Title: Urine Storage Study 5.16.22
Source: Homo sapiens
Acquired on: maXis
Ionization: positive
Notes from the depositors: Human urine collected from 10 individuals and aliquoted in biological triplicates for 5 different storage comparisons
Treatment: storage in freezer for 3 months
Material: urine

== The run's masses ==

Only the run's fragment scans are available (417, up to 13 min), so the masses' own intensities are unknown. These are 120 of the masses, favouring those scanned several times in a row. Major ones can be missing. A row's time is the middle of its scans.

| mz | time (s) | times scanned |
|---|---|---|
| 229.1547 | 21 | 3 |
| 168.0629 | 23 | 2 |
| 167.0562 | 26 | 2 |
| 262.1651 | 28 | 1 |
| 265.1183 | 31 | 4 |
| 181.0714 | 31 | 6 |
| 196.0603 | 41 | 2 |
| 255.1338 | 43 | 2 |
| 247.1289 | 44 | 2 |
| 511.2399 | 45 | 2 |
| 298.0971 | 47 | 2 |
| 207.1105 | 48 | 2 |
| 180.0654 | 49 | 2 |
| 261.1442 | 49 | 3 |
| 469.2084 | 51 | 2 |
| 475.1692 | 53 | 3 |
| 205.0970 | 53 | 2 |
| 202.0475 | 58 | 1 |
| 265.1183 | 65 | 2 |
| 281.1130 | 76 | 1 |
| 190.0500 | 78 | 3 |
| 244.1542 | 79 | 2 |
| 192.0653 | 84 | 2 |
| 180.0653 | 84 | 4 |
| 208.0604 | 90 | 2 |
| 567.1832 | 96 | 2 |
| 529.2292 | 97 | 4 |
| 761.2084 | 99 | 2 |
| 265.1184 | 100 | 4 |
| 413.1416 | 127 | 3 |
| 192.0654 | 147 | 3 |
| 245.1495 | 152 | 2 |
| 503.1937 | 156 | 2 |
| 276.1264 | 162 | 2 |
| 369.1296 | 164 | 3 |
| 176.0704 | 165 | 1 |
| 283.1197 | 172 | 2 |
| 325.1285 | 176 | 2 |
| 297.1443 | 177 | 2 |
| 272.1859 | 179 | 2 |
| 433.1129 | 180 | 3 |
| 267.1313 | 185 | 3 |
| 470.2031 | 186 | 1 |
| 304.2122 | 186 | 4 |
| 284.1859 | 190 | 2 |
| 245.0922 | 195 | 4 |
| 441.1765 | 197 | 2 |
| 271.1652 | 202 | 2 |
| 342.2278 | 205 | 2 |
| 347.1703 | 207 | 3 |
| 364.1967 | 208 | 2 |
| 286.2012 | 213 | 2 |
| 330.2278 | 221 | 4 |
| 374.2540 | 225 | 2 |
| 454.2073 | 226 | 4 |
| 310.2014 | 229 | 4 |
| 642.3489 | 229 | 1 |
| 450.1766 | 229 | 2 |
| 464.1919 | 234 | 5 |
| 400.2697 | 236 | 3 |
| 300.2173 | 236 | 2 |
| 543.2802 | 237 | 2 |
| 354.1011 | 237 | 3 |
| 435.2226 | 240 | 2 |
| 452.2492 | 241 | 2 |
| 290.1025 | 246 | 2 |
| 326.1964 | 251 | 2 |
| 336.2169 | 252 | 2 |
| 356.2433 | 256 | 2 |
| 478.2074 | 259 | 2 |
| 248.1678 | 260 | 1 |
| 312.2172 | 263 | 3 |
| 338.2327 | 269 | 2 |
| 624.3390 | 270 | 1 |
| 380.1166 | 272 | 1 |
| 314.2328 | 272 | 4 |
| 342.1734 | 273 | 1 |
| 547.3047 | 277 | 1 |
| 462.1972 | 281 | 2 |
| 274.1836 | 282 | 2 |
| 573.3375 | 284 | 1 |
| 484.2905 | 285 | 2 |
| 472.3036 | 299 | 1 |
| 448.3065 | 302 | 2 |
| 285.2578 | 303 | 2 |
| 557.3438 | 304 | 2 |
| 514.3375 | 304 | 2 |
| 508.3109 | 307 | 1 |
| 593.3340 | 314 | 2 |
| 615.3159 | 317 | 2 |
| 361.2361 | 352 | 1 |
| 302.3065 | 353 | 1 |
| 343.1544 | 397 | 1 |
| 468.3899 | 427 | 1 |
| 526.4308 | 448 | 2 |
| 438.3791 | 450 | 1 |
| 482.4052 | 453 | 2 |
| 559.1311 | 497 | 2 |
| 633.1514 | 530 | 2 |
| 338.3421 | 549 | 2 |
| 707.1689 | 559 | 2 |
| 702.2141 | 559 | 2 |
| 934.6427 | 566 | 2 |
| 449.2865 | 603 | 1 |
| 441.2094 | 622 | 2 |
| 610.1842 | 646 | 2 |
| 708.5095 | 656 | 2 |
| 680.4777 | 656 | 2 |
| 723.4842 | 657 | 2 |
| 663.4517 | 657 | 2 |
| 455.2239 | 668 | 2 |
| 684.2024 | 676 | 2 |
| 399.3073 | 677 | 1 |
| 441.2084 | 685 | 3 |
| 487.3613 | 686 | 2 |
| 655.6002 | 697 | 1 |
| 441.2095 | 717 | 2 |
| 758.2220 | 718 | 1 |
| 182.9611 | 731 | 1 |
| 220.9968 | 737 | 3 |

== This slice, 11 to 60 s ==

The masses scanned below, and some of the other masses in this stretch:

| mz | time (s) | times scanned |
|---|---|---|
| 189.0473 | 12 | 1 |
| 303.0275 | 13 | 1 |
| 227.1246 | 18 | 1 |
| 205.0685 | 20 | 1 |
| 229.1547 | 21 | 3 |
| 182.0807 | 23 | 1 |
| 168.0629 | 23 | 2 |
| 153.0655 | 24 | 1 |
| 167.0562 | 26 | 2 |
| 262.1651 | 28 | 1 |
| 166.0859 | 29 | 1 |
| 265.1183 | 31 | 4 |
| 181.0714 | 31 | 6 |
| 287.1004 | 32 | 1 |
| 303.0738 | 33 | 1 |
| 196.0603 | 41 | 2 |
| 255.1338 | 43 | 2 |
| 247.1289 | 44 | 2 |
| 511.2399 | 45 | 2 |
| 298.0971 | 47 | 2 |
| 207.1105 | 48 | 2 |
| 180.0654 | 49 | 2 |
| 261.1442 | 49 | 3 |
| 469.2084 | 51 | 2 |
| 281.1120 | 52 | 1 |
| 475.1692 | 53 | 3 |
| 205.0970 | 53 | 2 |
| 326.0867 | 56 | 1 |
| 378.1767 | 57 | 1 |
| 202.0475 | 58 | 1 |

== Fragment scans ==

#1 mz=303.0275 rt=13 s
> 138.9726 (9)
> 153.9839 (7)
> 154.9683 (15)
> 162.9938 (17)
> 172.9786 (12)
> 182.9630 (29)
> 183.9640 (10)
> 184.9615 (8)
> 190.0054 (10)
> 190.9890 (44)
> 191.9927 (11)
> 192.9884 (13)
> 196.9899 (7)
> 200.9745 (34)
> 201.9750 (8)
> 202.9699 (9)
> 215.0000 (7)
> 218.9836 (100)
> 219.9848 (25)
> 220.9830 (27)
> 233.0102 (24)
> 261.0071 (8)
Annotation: Likely inorganic or metal-containing ion. Confidence 0.80.

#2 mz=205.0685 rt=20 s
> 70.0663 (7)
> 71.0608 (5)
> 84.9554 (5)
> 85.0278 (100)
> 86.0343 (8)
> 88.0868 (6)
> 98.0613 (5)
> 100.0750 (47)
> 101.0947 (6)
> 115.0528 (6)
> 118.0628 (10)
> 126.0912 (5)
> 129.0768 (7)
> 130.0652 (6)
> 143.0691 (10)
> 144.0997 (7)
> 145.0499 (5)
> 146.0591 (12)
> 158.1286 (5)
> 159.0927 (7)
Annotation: Likely Mannitol, OCC(O)C(O)C(O)C(O)CO or a close isomer (C6H14O6, [M+Na]+). A better scan would help confirm this. Confidence 0.80.
Assigned peaks: 85.0278 C4H5O2+; 145.0499 C6H9O4+

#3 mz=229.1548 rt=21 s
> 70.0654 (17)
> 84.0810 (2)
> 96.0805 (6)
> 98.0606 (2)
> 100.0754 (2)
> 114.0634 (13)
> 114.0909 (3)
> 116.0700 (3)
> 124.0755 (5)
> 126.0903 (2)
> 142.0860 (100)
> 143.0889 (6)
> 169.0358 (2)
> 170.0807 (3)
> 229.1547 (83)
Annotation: Tentatively Tmap, CC(C(=O)N1CCCC1C(=O)[O-])[N+](C)(C)C (C11H21N2O3, [M]+). Confidence 0.67. Likely class: Carboxylic acids and derivatives.
Structure candidates for C11H20N2O3 [M]+, most likely first: Tmap, CC(C(=O)N1CCCC1C(=O)[O-])[N+](C)(C)C: 0.67; other: 0.33
Assigned peaks: 70.0654 C4H8N+; 96.0805 C6H10N+; 124.0755 C7H10NO+; 142.0860 C7H12NO2+ (C4H9NO lost); 229.1547 C11H21N2O3+ precursor

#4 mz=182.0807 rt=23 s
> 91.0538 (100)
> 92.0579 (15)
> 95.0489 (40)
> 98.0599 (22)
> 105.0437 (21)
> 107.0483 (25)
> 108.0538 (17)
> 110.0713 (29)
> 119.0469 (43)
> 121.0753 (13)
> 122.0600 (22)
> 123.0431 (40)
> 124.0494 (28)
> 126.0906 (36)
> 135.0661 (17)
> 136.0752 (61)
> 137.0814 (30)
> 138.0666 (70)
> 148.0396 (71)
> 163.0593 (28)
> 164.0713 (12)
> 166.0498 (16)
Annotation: Ion formula probably C9H12NO3+. Confidence 0.88.
Assigned peaks: 91.0538 C7H7+ (C2H5NO3 lost); 95.0489 C6H7O+ (C3H5NO2 lost); 98.0599 C5H8NO+ (C4H4O2 lost); 107.0483 C7H7O+ (C2H5NO2 lost); 122.0600 C7H8NO+ (C2H4O2 lost); 123.0431 C7H7O2+ (C2H5NO lost); 126.0906 C7H12NO+ (C2O2 lost); 136.0752 C8H10NO+ (CH2O2 lost); 138.0666 C8H10O2+•; 148.0396 C8H6NO2+; 166.0498 C8H8NO3+ (CH4 lost)

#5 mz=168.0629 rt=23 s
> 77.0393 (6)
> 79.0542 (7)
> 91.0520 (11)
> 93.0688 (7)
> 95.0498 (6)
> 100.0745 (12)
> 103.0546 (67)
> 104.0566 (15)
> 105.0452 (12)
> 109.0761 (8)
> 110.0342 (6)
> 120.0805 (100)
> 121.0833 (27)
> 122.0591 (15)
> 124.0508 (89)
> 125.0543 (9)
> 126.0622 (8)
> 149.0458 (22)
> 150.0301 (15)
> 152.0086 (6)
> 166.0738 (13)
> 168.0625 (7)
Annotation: Ion C8H10NO3+, likely [M+H]+ of C8H9NO3; structure open.

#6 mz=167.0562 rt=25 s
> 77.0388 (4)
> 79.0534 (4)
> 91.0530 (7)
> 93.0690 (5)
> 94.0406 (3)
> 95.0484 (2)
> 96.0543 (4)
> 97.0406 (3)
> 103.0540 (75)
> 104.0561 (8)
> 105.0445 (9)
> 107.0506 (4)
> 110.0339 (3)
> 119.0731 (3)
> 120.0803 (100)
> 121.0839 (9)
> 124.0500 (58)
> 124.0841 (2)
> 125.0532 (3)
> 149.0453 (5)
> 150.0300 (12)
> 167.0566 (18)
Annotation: Ion C6H7N4O2+, likely [M+H]+ of C6H6N4O2; structure open. Some main peaks are unassigned, so the spectrum may be mixed.

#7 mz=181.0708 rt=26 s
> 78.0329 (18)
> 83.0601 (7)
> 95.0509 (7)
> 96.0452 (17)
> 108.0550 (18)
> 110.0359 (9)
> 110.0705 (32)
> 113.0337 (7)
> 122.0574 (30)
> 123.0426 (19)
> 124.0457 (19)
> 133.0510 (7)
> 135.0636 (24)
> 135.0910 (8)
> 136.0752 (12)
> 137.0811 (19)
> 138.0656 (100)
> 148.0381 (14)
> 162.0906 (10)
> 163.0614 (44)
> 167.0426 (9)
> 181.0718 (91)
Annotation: Ion C7H9N4O2+, likely [M+H]+ of C7H8N4O2; structure open. Confidence 0.91.
Structure candidates for C7H8N4O2 [M+H]+, most likely first: Theobromine, Cn1cnc2c1c(=O)[nH]c(=O)n2C: 0.21; other: 0.79
Assigned peaks: 78.0329 C5H4N+; 83.0601 C4H7N2+ (C3H2N2O2 lost); 108.0550 C5H6N3+ (C2H3NO2 lost); 110.0705 C5H8N3+ (C2HNO2 lost); 113.0337 C4H5N2O2+ (C3H4N2 lost); 122.0574 C5H6N4+•; 123.0426 C5H5N3O+•; 133.0510 C6H5N4+ (CH4O2 lost); 137.0811 C6H9N4+ (CO2 lost); 138.0656 C6H8N3O+ (HNCO lost); 148.0381 C6H4N4O+•; 163.0614 C7H7N4O+ (H2O lost); 181.0718 C7H9N4O2+ precursor

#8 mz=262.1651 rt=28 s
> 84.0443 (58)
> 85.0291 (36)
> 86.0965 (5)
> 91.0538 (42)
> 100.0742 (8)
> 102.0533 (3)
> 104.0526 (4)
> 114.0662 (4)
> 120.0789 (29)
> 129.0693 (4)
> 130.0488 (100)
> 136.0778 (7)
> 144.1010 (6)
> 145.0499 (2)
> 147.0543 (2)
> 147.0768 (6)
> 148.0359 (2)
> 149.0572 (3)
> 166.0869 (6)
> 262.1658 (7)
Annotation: A weak lead: CAR 5:0;O, C12H23NO5, [M+H]+. A better scan would help confirm this. Confidence 0.59.
Assigned peaks: 84.0443 C4H6NO+; 85.0291 C4H5O2+; 86.0965 C5H12N+; 91.0538 C7H7+; 129.0693 C10H9+; 130.0488 C5H8NO3+; 144.1010 C7H14NO2+; 262.1658 C12H24NO5+ precursor

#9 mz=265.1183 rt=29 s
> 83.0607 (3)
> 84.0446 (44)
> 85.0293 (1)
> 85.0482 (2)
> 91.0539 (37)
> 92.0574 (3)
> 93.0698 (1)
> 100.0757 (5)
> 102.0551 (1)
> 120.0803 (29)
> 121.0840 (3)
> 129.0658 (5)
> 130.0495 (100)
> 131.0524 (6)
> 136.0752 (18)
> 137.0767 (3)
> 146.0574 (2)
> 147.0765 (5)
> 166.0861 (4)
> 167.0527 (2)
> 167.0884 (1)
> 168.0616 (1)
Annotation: Neutral formula C13H16N2O4 ([M+H]+); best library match Phenylacetylglutamine, SMILES C(=O)(O)C(CCC(N)=O)NC(=O)Cc1ccccc1.
Assigned peaks: 83.0607 C4H7N2+; 84.0446 C4H6NO+; 91.0539 C7H7+ benzyl/tropylium; 129.0658 C5H9N2O2+; 130.0495 C5H8NO3+ (*C(CCC(N)=O)C(=O)O); 136.0752 C8H10NO+ (*NC(=O)Cc1ccccc1); 147.0765 C5H11N2O3+ (*NC(CCC(N)=O)C(=O)O)

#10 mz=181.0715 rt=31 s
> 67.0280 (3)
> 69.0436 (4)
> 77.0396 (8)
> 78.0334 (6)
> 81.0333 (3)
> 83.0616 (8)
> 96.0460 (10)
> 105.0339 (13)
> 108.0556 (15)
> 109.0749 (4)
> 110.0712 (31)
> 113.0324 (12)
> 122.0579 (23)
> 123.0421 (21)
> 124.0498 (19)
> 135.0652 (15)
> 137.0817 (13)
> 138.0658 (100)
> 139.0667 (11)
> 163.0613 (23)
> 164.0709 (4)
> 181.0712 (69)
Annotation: Formula C7H8N4O2, ion [M+H]+. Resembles Theobromine (Cn1cnc2c1c(=O)[nH]c(=O)n2C) but not peak for peak; possibly an isomer. (Organoheterocyclic compounds / Imidazopyrimidines).
Assigned peaks: 67.0280 C3H3N2+; 69.0436 C3H5N2+; 108.0556 C5H6N3+ (C2H3NO2 lost); 110.0712 C5H8N3+ (C2HNO2 lost); 122.0579 C5H6N4+•; 123.0421 C5H5N3O+•; 137.0817 C6H9N4+ (CO2 lost); 138.0658 C6H8N3O+ (HNCO lost); 163.0613 C7H7N4O+ (H2O lost); 181.0712 C7H9N4O2+ precursor

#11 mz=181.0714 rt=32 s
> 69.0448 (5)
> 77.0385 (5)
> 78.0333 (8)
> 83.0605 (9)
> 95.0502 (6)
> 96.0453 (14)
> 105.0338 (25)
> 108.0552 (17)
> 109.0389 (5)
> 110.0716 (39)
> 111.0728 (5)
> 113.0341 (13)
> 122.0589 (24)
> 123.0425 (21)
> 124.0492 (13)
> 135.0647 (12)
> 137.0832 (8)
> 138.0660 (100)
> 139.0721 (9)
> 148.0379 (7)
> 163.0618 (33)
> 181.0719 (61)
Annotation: Formula C7H8N4O2, ion [M+H]+. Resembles Theobromine (c1(=O)[nH]c(=O)n(C)c2ncn(C)c12) but not peak for peak; possibly an isomer.
Assigned peaks: 69.0448 C3H5N2+; 83.0605 C4H7N2+ (C3H2N2O2 lost); 108.0552 C5H6N3+ (C2H3NO2 lost); 109.0389 C5H5N2O+ (C2H4N2O lost); 110.0716 C5H8N3+ (C2HNO2 lost); 113.0341 C4H5N2O2+ (C3H4N2 lost); 123.0425 C5H5N3O+•; 138.0660 C6H8N3O+ (HNCO lost); 163.0618 C7H7N4O+ (H2O lost); 181.0719 C7H9N4O2+ precursor

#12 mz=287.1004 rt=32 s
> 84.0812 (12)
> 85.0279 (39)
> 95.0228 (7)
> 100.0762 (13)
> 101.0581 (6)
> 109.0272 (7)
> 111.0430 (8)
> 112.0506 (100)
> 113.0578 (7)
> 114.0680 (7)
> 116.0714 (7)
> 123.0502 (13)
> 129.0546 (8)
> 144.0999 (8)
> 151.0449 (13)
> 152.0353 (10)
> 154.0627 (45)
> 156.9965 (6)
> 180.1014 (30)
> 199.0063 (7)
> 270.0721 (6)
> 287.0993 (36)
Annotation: Appears at about the same time as scan 9, and together they fit one molecule, C13H16N2O4, as [M+H]+ there and [M+Na]+ here. [M+Na]+ of C13H16N2O4, probably Phenylacetylglutamine, NC(=O)CCC(NC(=O)Cc1ccccc1)C(=O)O. A better scan would help confirm this. Confidence 0.86.
Structure candidates for C13H16N2O4 [M+Na]+, most likely first: Phenylacetylglutamine, NC(=O)CCC(NC(=O)Cc1ccccc1)C(=O)O: 0.86; other: 0.14
Assigned peaks: 84.0812 C5H10N+; 85.0279 C4H5O2+; 95.0228 C4H3N2O+; 100.0762 C5H10NO+; 109.0272 C6H5O2+; 111.0430 C6H7O2+; 113.0578 C4H10NaO2+; 129.0546 C6H9O3+; 154.0627 C9H9NNa+; 180.1014 C10H14NO2+; 270.0721 C13H13NNaO4+ (NH3 lost); 287.0993 C13H16N2NaO4+ precursor

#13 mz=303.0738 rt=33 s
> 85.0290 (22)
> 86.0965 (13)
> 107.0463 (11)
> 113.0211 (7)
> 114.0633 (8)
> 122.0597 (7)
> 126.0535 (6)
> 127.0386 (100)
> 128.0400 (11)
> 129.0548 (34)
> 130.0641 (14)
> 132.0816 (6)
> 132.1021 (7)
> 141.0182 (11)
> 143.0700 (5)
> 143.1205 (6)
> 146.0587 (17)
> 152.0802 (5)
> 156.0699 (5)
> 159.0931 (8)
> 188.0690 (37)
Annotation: Elutes with scan 9, and together they fit one molecule, C13H16N2O4, as [M+H]+ there and [M+K]+ here. [M+K]+ of C13H16N2O4, probably Phenylacetylglutamine, NC(=O)CCC(NC(=O)Cc1ccccc1)C(=O)O. Confidence 0.88. Likely class: Carboxylic acids and derivatives. This ion alone may not settle the call.
Assigned peaks: 85.0290 C4H5O2+; 86.0965 C5H12N+; 122.0597 C7H8NO+; 127.0386 C6H7O3+; 129.0548 C6H9O3+; 130.0641 C9H8N+; 141.0182 C6H5O4+; 143.0700 C7H11O3+; 146.0587 C9H8NO+

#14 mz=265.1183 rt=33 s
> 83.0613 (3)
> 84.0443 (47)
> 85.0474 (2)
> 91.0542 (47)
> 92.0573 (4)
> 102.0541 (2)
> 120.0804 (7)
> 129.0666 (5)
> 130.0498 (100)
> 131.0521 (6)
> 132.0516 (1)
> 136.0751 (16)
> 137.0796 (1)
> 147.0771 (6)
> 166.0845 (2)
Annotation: Level 2: Phenylacetylglutamine | C13H16N2O4 | [M+H]+ | NC(=O)CCC(NC(=O)Cc1ccccc1)C(=O)O.
Assigned peaks: 84.0443 C4H6NO+; 91.0542 C7H7+ benzyl/tropylium; 130.0498 C5H8NO3+ (*C(CCC(N)=O)C(=O)O); 136.0751 C8H10NO+ (*NC(=O)Cc1ccccc1)

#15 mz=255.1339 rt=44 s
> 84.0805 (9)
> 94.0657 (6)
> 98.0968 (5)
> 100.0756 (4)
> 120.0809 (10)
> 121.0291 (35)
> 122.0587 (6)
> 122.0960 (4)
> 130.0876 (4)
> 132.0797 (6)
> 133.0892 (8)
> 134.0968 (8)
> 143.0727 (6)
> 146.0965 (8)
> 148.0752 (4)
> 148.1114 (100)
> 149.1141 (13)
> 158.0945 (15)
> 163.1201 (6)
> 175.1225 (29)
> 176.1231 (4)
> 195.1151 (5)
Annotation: Ion C12H19N2O4+, likely [M+H]+ of C12H18N2O4; structure open. Confidence 0.87.
Assigned peaks: 84.0805 C5H10N+; 94.0657 C6H8N+; 98.0968 C6H12N+; 120.0809 C8H10N+; 121.0291 C7H5O2+; 122.0960 C8H12N+; 132.0797 C9H10N+; 134.0968 C9H12N+; 146.0965 C10H12N+; 148.0752 C9H10NO+; 148.1114 C10H14N+; 175.1225 C11H15N2+ (CH4O4 lost)

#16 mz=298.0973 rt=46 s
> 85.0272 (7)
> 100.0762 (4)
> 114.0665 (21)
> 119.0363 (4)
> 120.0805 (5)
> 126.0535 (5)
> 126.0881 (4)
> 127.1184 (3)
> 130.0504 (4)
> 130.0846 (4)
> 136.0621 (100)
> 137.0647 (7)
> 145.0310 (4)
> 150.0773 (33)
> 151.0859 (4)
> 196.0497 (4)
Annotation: Likely 5'-methylthioadenosine, CSCC1OC(n2cnc3c(N)ncnc32)C(O)C1O or a close isomer (C11H15N5O3S, [M+H]+). Confidence 0.74.
Structure candidates for C11H15N5O3S [M+H]+, most likely first: 5'-methylthioadenosine, CSCC1OC(n2cnc3c(N)ncnc32)C(O)C1O: 0.38; other: 0.62
Assigned peaks: 100.0762 C5H10NO+; 114.0665 C4H8N3O+; 120.0805 C8H10N+; 130.0504 C5H8NO3+; 136.0621 C5H6N5+; 145.0310 C6H9O2S+; 150.0773 C6H8N5+

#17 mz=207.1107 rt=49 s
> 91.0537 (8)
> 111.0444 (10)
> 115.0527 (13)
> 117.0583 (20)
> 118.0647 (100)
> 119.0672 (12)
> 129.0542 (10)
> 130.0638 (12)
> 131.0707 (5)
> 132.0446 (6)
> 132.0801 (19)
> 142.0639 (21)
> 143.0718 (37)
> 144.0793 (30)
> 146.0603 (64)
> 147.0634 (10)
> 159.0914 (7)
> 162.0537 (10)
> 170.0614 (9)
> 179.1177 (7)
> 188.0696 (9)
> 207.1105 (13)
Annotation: Composition C9H16N2NaO2+; not identified further. This ion alone may not settle the call.

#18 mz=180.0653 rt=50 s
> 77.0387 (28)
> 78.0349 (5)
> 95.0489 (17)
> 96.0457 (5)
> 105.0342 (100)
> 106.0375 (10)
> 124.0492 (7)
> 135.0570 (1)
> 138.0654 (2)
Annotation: Ion formula probably C9H10NO3+. This ion alone may not settle the call. Confidence 0.66.
Assigned peaks: 77.0387 C6H5+; 95.0489 C6H7O+ (C3H3NO2 lost); 105.0342 C7H5O+ (C2H5NO2 lost)

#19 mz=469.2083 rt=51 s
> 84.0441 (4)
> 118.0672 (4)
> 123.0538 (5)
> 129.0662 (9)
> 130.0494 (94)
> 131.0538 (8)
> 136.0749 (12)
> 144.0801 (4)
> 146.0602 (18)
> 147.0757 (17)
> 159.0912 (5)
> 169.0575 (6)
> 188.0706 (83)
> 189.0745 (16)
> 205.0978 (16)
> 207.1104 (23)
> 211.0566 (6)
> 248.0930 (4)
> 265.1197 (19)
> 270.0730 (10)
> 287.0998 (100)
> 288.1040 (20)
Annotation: Ion formula probably C24H29N4O6+. Confidence 0.70. Likely class: Carboxylic acids and derivatives. A better scan would help confirm this.
Assigned peaks: 84.0441 C4H6NO+; 129.0662 C5H9N2O2+; 130.0494 C5H8NO3+; 136.0749 C8H10NO+; 144.0801 C10H10N+; 146.0602 C9H8NO+; 147.0757 C5H11N2O3+; 159.0912 C10H11N2+; 188.0706 C11H10NO2+; 265.1197 C16H15N3O+•

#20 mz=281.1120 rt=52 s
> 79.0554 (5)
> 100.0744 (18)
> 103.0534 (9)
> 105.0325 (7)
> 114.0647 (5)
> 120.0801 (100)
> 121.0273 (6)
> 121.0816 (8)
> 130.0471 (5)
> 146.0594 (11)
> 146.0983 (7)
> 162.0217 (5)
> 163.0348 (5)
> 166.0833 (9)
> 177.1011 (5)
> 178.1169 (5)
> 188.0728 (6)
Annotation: Tentatively beta-aspartyl-phenylalanine, NC(CC(=O)NC(Cc1ccccc1)C(=O)O)C(=O)O (C13H16N2O5, [M+H]+). Confidence 0.50.
Structure candidates for C13H16N2O5 [M+H]+, most likely first: beta-aspartyl-phenylalanine, NC(CC(=O)NC(Cc1ccccc1)C(=O)O)C(=O)O: 0.50; Asp-Phe, NC(CC(=O)O)C(=O)NC(Cc1ccccc1)C(=O)O: 0.06; other: 0.44
Assigned peaks: 103.0534 C8H7+; 105.0325 C7H5O+; 120.0801 C8H10N+; 121.0273 C7H5O2+; 146.0594 C9H8NO+; 163.0348 C4H7N2O5+; 177.1011 C10H13N2O+

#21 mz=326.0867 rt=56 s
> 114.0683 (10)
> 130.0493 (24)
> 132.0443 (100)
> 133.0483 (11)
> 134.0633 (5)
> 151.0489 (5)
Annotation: Ion C14H16NO8+, likely [M+H]+ of C14H15NO8; structure open. Confidence 0.90.
Structure candidates for C14H15NO8 [M+H]+, most likely first: O=C1Nc2ccccc2C1OC1OC(C(=O)O)C(O)C(O)C1O (in silico): 0.20; Dihyroxy-1H-indole glucuronide I, O=C(O)C1OC(Oc2cc3[nH]ccc3cc2O)C(O)C(O)C1O: 0.04; other: 0.76
Assigned peaks: 130.0493 C5H8NO3+; 132.0443 C8H6NO+

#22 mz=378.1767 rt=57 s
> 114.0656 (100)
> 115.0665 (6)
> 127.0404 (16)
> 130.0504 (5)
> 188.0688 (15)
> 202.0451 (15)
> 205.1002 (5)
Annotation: Fragments with one fitting formula: 114.0656 C4H8N3O+. Candidate ion formulas, none certain: C17H24N5O5+, score 0.12. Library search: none.

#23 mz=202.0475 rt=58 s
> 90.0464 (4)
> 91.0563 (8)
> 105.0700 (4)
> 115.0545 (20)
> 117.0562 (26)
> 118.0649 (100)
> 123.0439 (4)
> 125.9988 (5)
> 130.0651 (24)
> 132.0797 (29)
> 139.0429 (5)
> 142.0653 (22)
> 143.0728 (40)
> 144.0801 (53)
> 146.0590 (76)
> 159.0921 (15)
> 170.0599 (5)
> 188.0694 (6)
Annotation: Ion formula probably C9H9NNaO3+. Possibly formed in the source. Confidence 0.79.
Assigned peaks: 105.0700 C8H9+ (CNNaO3 lost); 115.0545 C9H7+ (H2NNaO3 lost); 117.0562 C8H7N+•; 118.0649 C8H8N+ (CHNaO3 lost)

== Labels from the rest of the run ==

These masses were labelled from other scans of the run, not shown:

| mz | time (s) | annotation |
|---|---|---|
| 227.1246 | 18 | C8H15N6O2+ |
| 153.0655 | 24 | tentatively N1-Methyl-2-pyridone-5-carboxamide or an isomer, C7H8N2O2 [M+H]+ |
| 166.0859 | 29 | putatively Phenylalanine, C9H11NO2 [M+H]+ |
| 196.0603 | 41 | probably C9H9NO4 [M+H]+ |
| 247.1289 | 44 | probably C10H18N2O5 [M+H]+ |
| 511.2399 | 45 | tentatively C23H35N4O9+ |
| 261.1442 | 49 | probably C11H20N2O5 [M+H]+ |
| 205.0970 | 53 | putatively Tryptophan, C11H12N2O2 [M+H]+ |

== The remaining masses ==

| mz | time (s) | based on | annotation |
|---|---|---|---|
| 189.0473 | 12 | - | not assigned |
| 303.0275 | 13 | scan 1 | probably an inorganic or metal-containing ion |
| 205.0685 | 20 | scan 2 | likely Mannitol or an isomer, C6H14O6 [M+Na]+ |
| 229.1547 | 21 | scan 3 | tentatively Tmap, C11H21N2O3 [M]+ |
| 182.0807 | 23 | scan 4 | tentatively C9H12NO3+ |
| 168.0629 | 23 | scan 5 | probably C8H9NO3 [M+H]+ |
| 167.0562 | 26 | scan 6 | probably C6H6N4O2 [M+H]+ (the spectrum may be mixed) |
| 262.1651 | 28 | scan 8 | tentatively CAR 5:0;O, C12H23NO5 [M+H]+ |
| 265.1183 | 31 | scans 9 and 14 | putatively Phenylacetylglutamine, C13H16N2O4 [M+H]+ |
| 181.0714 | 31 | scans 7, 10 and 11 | tentatively Theobromine or an isomer, C7H8N4O2 [M+H]+ |
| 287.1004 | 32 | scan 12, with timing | probably [M+Na]+ of the molecule that gives 265.1183 (putatively Phenylacetylglutamine) |
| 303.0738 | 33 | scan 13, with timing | probably [M+K]+ of the molecule that gives 265.1183 (putatively Phenylacetylglutamine) |
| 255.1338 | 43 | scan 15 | probably C12H18N2O4 [M+H]+ |
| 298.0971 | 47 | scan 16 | likely 5'-methylthioadenosine or an isomer, C11H15N5O3S [M+H]+ |
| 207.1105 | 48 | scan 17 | probably C9H16N2NaO2+ |
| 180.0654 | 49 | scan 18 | tentatively C9H10NO3+ |
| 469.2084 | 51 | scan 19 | tentatively C24H29N4O6+ |
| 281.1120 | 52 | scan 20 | tentatively beta-aspartyl-phenylalanine, C13H16N2O5 [M+H]+ |
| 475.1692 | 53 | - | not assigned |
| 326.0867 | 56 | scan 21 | probably C14H15NO8 [M+H]+ |
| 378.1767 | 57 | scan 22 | not assigned |
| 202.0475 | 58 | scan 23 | tentatively C9H9NNaO3+ |

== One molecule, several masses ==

- At 31 s, 3 masses probably come from one molecule, putatively Phenylacetylglutamine (C13H16N2O4): 265.1183 [M+H]+, 287.1004 [M+Na]+ and 303.0738 [M+K]+.